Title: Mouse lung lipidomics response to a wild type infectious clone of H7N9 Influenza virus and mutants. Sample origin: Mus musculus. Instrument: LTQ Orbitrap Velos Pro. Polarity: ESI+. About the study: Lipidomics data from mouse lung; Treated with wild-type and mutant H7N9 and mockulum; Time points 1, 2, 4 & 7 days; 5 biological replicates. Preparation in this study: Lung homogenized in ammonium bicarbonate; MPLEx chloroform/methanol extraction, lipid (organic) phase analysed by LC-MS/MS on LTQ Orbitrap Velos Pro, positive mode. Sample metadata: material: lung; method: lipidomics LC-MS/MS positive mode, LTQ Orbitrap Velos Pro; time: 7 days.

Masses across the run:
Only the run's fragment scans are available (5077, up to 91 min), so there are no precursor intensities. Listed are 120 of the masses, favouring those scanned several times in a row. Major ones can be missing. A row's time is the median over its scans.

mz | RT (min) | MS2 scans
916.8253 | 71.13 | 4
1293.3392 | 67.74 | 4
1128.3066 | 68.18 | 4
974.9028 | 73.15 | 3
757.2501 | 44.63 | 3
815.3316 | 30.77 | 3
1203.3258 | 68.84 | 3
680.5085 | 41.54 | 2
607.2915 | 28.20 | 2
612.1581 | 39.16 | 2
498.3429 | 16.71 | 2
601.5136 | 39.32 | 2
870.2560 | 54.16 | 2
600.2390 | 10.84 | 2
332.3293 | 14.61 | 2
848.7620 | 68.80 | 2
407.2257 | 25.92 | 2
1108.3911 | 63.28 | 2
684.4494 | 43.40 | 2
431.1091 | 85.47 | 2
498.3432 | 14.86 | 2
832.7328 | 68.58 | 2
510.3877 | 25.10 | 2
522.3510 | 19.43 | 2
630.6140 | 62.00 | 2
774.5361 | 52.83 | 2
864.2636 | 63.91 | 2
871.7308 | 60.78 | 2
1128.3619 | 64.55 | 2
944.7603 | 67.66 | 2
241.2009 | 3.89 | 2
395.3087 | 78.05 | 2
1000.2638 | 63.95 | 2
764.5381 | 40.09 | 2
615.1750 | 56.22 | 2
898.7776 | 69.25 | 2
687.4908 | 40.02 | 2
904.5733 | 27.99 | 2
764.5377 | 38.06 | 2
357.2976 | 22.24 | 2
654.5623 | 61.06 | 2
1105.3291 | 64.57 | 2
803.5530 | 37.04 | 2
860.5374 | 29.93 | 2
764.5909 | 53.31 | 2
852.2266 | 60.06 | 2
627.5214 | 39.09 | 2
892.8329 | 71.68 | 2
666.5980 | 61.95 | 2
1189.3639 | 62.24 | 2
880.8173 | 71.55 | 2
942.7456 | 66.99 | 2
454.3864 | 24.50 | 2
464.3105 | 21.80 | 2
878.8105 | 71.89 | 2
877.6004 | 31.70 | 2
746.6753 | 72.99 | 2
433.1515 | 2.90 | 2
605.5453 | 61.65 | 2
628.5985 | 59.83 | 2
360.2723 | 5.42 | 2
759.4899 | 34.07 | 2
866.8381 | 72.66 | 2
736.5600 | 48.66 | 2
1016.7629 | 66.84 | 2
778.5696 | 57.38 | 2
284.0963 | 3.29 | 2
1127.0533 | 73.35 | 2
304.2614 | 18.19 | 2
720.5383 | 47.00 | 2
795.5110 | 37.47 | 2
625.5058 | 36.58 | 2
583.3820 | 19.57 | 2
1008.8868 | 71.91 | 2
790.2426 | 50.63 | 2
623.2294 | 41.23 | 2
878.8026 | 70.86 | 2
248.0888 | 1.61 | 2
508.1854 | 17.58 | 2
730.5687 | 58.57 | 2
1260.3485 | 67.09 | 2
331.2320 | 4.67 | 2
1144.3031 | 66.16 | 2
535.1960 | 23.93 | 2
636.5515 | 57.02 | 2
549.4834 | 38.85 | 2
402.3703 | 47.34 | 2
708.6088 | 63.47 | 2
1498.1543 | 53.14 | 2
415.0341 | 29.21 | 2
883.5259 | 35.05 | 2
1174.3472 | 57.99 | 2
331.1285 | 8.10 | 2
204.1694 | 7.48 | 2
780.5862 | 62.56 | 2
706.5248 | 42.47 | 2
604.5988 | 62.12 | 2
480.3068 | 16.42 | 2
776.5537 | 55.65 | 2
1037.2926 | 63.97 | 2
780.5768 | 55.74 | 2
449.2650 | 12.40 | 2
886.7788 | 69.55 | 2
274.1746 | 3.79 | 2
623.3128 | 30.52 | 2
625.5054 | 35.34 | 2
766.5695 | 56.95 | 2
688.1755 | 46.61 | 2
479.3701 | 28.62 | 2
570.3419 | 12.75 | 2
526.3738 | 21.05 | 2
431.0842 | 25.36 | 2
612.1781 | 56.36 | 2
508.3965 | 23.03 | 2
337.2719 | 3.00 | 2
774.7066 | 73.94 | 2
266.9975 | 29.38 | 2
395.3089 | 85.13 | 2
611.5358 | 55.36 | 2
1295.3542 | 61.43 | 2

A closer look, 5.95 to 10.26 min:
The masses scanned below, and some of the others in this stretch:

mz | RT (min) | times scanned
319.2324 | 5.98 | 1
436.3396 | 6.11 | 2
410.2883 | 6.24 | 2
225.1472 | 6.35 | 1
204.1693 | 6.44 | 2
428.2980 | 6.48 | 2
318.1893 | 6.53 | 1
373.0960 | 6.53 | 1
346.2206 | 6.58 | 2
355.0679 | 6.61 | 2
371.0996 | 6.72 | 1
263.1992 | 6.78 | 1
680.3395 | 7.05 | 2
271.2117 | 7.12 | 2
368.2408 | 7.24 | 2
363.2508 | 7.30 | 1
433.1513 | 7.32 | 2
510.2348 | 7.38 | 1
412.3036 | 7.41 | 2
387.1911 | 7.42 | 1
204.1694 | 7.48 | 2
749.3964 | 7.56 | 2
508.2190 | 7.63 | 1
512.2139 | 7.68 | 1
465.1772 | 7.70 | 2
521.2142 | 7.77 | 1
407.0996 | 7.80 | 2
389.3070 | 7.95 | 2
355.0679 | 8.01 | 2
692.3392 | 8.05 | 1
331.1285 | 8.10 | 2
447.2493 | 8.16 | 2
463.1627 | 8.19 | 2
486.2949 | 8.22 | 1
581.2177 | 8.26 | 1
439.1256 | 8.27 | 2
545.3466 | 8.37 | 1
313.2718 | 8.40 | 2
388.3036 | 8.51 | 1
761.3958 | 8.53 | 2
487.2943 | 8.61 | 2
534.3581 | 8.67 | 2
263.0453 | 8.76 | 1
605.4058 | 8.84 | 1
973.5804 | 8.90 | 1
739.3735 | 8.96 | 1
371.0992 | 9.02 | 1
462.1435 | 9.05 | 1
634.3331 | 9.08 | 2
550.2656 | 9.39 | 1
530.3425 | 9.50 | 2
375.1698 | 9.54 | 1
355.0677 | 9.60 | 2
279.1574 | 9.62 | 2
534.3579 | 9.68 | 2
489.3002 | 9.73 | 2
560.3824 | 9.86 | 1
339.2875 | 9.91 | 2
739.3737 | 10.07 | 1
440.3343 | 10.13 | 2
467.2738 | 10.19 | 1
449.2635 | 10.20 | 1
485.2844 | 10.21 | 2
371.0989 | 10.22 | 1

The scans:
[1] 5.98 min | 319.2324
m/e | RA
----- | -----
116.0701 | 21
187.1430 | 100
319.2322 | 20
Ion C14H31N4O4+, likely [M+H]+ of C14H30N4O4; structure open.
Structure candidates for C14H30N4O4 [M+H]+, most likely first: 0.20 COC(=O)NCCCNCCCCNCCCNC(=O)OC (in silico); 0.80 none of these
Peaks: 116.0701 = C5H10NO2+; 187.1430 = C9H19N2O2+; 319.2322 = precursor

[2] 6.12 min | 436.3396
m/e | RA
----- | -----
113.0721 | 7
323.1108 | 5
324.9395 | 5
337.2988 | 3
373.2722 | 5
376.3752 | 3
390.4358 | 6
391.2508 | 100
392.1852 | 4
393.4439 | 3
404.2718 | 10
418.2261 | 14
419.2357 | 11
Best ion formula, uncertain: C26H46NO4+. Much of the strong signal is not assigned to this ion.

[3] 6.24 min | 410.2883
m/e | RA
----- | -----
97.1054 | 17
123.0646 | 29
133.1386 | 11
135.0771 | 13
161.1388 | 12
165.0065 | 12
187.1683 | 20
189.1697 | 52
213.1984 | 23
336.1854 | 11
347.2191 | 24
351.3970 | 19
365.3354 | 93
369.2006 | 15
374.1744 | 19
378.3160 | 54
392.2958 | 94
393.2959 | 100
The ion is C23H40NO5+. A better scan would help confirm this. Much of the strong signal is not assigned to this ion.

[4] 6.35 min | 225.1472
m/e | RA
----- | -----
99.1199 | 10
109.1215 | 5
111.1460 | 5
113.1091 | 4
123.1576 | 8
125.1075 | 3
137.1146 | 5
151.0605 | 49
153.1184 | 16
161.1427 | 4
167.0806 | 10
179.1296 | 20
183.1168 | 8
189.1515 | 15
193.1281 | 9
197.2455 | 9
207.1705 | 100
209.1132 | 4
Small ions: 167.0806 C8H11N2O2+. No formula scored well. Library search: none.

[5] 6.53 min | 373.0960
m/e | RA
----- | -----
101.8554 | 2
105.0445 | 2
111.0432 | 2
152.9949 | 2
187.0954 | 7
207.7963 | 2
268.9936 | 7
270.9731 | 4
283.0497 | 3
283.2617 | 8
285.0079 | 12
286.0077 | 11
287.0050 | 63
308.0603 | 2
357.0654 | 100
Formula candidates: C13H17N4O9+, score 0.19. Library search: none.

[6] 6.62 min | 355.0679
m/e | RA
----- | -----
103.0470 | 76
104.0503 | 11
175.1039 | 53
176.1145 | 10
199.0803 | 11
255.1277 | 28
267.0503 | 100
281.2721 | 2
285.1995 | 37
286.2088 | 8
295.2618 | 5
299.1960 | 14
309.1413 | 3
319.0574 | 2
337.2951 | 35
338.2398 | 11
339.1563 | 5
Likely siloxane background ion. A better scan would help confirm this.

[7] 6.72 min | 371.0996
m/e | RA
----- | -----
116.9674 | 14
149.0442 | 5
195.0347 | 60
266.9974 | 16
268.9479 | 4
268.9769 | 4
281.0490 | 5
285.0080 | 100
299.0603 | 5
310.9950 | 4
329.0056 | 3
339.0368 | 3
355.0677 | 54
Likely siloxane background ion.

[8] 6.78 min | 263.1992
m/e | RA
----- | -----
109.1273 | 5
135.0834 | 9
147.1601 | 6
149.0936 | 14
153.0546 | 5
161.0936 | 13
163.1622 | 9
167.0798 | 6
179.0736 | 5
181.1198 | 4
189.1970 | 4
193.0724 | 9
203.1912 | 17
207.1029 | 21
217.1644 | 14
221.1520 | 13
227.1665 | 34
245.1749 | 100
The ion is C17H27O2+. A better scan would help confirm this. Much of the strong signal is not assigned to this ion.

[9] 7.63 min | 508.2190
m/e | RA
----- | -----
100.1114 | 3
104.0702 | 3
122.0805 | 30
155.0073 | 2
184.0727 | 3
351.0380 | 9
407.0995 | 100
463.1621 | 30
Neutral losses: C2H7N to 463.1621. Small ions: 122.0805 C4H12NO3+. Formula candidates: C31H30N3O4+, score 0.27. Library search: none.

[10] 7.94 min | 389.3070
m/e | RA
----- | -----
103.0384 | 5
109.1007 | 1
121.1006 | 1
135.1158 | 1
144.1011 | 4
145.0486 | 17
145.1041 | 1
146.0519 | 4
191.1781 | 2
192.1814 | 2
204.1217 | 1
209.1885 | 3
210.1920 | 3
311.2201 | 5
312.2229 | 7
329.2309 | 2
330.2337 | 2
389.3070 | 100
Neutral losses: C3H9N to 330.2337. Small ions: 144.1011 C7H14NO2+, 121.1006 C9H13+, 103.0384 C4H7O3+. No formula scored well. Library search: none.

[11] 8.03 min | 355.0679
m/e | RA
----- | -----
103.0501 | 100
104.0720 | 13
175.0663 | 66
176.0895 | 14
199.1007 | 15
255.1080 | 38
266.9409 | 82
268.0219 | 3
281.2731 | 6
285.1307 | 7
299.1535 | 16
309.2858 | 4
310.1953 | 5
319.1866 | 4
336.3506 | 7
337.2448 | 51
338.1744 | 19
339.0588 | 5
Likely siloxane background ion. A better scan would help confirm this.

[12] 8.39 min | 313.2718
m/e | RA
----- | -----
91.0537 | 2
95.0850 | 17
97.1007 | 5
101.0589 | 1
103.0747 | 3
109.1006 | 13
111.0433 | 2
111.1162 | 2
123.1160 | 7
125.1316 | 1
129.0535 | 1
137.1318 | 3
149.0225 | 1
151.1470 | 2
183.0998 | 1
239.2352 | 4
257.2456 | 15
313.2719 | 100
The ion is C19H37O3+. Likely class: Glycerolipids.
Peaks: 91.0537 = C7H7+; 95.0850 = C7H11+; 97.1007 = C7H13+; 101.0589 = C5H9O2+; 103.0747 = C5H11O2+; 109.1006 = C8H13+; 111.0433 = C6H7O2+; 111.1162 = C8H15+; 123.1160 = C9H15+; 125.1316 = C9H17+; 129.0535 = C6H9O3+; 137.1318 = C10H17+; 151.1470 = C11H19+; 239.2352 = C16H31O+ (C3H6O2 lost); 257.2456 = C16H33O2+ (C3H4O lost); 313.2719 = precursor

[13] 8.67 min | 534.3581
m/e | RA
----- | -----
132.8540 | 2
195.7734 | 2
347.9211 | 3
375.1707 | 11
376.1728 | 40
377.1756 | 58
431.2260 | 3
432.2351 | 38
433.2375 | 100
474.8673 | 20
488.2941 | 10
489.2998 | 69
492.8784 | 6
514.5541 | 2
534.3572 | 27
Neutral losses: C2H7N to 489.2998. Formula candidates: C31H52NO4S+, score 0.11. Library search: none.

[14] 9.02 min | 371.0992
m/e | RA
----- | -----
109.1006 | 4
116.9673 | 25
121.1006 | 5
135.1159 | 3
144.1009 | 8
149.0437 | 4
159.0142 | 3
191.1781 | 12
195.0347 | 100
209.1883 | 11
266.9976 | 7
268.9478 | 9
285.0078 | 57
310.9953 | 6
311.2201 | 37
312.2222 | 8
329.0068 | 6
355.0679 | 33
Likely siloxane background ion.

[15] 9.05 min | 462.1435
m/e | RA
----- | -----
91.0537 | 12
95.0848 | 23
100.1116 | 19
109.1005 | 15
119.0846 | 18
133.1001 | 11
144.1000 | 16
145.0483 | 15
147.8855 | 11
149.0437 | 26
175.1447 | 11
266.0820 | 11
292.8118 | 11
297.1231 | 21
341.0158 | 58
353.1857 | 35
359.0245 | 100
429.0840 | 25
Small ions: 133.1001 C10H13+, 119.0846 C9H11+, 109.1005 C8H13+, 100.1116 C6H14N+, 95.0848 C7H11+, 91.0537 C7H7+. No formula scored well. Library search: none.

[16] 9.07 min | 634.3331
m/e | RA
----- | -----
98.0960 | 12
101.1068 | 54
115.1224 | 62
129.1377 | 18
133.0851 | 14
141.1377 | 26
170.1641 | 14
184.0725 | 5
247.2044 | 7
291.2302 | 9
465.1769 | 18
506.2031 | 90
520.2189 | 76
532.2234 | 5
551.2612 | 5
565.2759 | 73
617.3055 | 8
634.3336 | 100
Small ions: 170.1641 C9H20N3+, 141.1377 C8H17N2+, 133.0851 C6H13O3+, 129.1377 C7H17N2+, 115.1224 C6H15N2+, 101.1068 C5H13N2+, 98.0960 C6H12N+. Possible markers: 133.0851 (polyethylene glycol unit). Formula candidates: C29H52N3O10S+, score 0.13. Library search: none.

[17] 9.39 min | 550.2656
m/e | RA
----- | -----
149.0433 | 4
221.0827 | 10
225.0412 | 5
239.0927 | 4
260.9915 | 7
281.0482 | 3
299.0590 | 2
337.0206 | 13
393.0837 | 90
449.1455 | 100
Formula candidates: C25H46NO8P2+, score 0.12. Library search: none.

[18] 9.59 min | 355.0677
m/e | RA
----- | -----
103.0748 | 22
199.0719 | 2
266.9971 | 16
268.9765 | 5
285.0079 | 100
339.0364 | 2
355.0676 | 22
Likely siloxane background ion.

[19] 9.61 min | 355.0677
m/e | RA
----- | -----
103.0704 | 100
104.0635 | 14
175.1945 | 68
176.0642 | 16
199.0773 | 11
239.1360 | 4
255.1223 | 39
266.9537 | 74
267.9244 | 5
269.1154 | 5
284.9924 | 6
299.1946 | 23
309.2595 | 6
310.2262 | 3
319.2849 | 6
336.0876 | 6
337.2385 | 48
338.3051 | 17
Likely siloxane background ion. A better scan would help confirm this.

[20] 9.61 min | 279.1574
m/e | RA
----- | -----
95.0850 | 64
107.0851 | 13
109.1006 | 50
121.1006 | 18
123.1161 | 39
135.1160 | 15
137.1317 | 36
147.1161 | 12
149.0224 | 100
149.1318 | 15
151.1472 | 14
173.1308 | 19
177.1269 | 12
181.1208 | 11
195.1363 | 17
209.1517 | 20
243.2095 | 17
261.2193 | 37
Ion C16H23O4+, likely [M+H]+ of C16H22O4; structure open. Likely class: Benzene and substituted derivatives.
Peaks: 95.0850 = C7H11+; 107.0851 = C8H11+; 109.1006 = C8H13+; 121.1006 = C9H13+; 123.1161 = C9H15+; 135.1160 = C10H15+; 137.1317 = C10H17+; 147.1161 = C11H15+; 149.0224 = C8H5O3+; 149.1318 = C11H17+; 151.1472 = C11H19+; 173.1308 = C13H17+; 177.1269 = C12H17O+; 181.1208 = C11H17O2+ (C5H6O2 lost); 195.1363 = C12H19O2+ (C4H4O2 lost); 209.1517 = C13H21O2+ (C3H2O2 lost)

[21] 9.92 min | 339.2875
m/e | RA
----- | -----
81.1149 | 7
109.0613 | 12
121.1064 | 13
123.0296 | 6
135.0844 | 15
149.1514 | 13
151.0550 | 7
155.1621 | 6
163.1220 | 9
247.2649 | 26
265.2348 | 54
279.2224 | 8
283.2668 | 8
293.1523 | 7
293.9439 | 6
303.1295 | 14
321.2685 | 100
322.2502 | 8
The ion is C21H39O3+. A better scan would help confirm this. Much of the strong signal is not assigned to this ion.

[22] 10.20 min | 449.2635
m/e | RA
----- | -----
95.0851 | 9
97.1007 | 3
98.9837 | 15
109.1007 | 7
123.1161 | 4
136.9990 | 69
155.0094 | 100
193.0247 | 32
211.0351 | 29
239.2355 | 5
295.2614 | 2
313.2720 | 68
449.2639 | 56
Formula candidates: C22H42O7P+, score 0.56. Top candidate: [M+H]+ of C22H41O7P. If C22H42O7P+: assigned ions: 313.2720 C19H37O3+, 239.2355 C16H31O+, 211.0351 C6H12O6P+, 193.0247 C6H10O5P+, 155.0094 C3H8O5P+, 136.9990 C3H6O4P+, 123.1161 C9H15+, 109.1007 C8H13+, 98.9837 H4O4P+, 95.0851 C7H11+. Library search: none.

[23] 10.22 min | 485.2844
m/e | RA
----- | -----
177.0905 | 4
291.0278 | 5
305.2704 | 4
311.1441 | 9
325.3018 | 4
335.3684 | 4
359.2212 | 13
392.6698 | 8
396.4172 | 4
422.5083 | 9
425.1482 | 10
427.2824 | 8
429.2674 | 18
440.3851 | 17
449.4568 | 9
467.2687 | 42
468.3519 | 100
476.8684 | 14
Best ion formula, uncertain: C27H42NaO6+. Much of the strong signal is not assigned to this ion.

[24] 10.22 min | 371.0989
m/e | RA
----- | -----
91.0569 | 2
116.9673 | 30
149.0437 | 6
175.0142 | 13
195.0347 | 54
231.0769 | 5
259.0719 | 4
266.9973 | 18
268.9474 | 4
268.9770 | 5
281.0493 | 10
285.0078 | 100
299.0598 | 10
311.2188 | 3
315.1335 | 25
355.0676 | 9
Likely siloxane background ion.

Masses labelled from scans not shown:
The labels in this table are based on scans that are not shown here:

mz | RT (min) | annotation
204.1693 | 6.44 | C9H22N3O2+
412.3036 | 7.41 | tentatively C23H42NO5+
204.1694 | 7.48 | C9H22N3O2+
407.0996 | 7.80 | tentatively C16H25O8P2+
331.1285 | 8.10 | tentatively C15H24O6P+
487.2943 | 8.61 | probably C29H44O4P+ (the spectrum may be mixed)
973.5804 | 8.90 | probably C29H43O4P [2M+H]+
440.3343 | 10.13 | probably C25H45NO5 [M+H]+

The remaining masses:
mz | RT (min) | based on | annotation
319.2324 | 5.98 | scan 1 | probably C14H30N4O4 [M+H]+
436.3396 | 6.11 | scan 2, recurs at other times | tentatively C26H46NO4+ (the spectrum may be mixed) (perhaps background, or a peak's tail)
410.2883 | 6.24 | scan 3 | probably C23H40NO5+ (the spectrum may be mixed)
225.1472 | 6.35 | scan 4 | no label
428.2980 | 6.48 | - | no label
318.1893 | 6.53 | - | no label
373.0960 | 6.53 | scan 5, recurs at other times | no label (perhaps background, or a peak's tail)
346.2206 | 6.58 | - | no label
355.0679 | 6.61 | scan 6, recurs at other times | probably a siloxane background ion (perhaps background, or a peak's tail)
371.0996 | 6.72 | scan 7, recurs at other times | probably a siloxane background ion (perhaps background, or a peak's tail)
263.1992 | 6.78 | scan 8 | probably C17H27O2+ (the spectrum may be mixed)
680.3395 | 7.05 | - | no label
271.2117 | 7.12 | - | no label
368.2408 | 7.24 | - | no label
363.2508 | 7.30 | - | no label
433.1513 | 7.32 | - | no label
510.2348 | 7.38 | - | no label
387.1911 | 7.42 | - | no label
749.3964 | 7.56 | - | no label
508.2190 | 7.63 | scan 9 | no label
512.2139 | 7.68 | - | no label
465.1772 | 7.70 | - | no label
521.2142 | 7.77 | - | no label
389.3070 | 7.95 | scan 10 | no label
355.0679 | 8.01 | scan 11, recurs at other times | probably a siloxane background ion (perhaps background, or a peak's tail)
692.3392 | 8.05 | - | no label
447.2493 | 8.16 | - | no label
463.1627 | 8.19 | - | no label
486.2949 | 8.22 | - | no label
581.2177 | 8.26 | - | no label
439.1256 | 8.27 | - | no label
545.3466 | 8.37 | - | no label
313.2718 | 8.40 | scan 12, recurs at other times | C19H37O3+ (perhaps background, or a peak's tail)
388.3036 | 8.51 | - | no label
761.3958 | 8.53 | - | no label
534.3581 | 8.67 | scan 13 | no label
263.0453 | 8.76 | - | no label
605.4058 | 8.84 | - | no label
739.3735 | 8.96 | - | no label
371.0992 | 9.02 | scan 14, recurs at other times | probably a siloxane background ion (perhaps background, or a peak's tail)
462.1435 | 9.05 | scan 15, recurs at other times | no label (perhaps background, or a peak's tail)
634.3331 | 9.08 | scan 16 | no label
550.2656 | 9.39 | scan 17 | no label
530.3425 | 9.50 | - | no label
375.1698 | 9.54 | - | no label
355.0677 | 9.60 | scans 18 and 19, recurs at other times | probably a siloxane background ion (perhaps background, or a peak's tail)
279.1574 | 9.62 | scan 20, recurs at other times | probably C16H22O4 [M+H]+ (perhaps background, or a peak's tail)
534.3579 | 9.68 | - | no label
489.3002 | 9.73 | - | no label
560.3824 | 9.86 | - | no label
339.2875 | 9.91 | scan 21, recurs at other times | probably C21H39O3+ (the spectrum may be mixed) (perhaps background, or a peak's tail)
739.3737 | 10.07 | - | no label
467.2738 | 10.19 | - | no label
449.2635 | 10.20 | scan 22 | no label
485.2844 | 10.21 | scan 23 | tentatively C27H42NaO6+ (the spectrum may be mixed)
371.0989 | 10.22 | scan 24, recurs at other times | probably a siloxane background ion (perhaps background, or a peak's tail)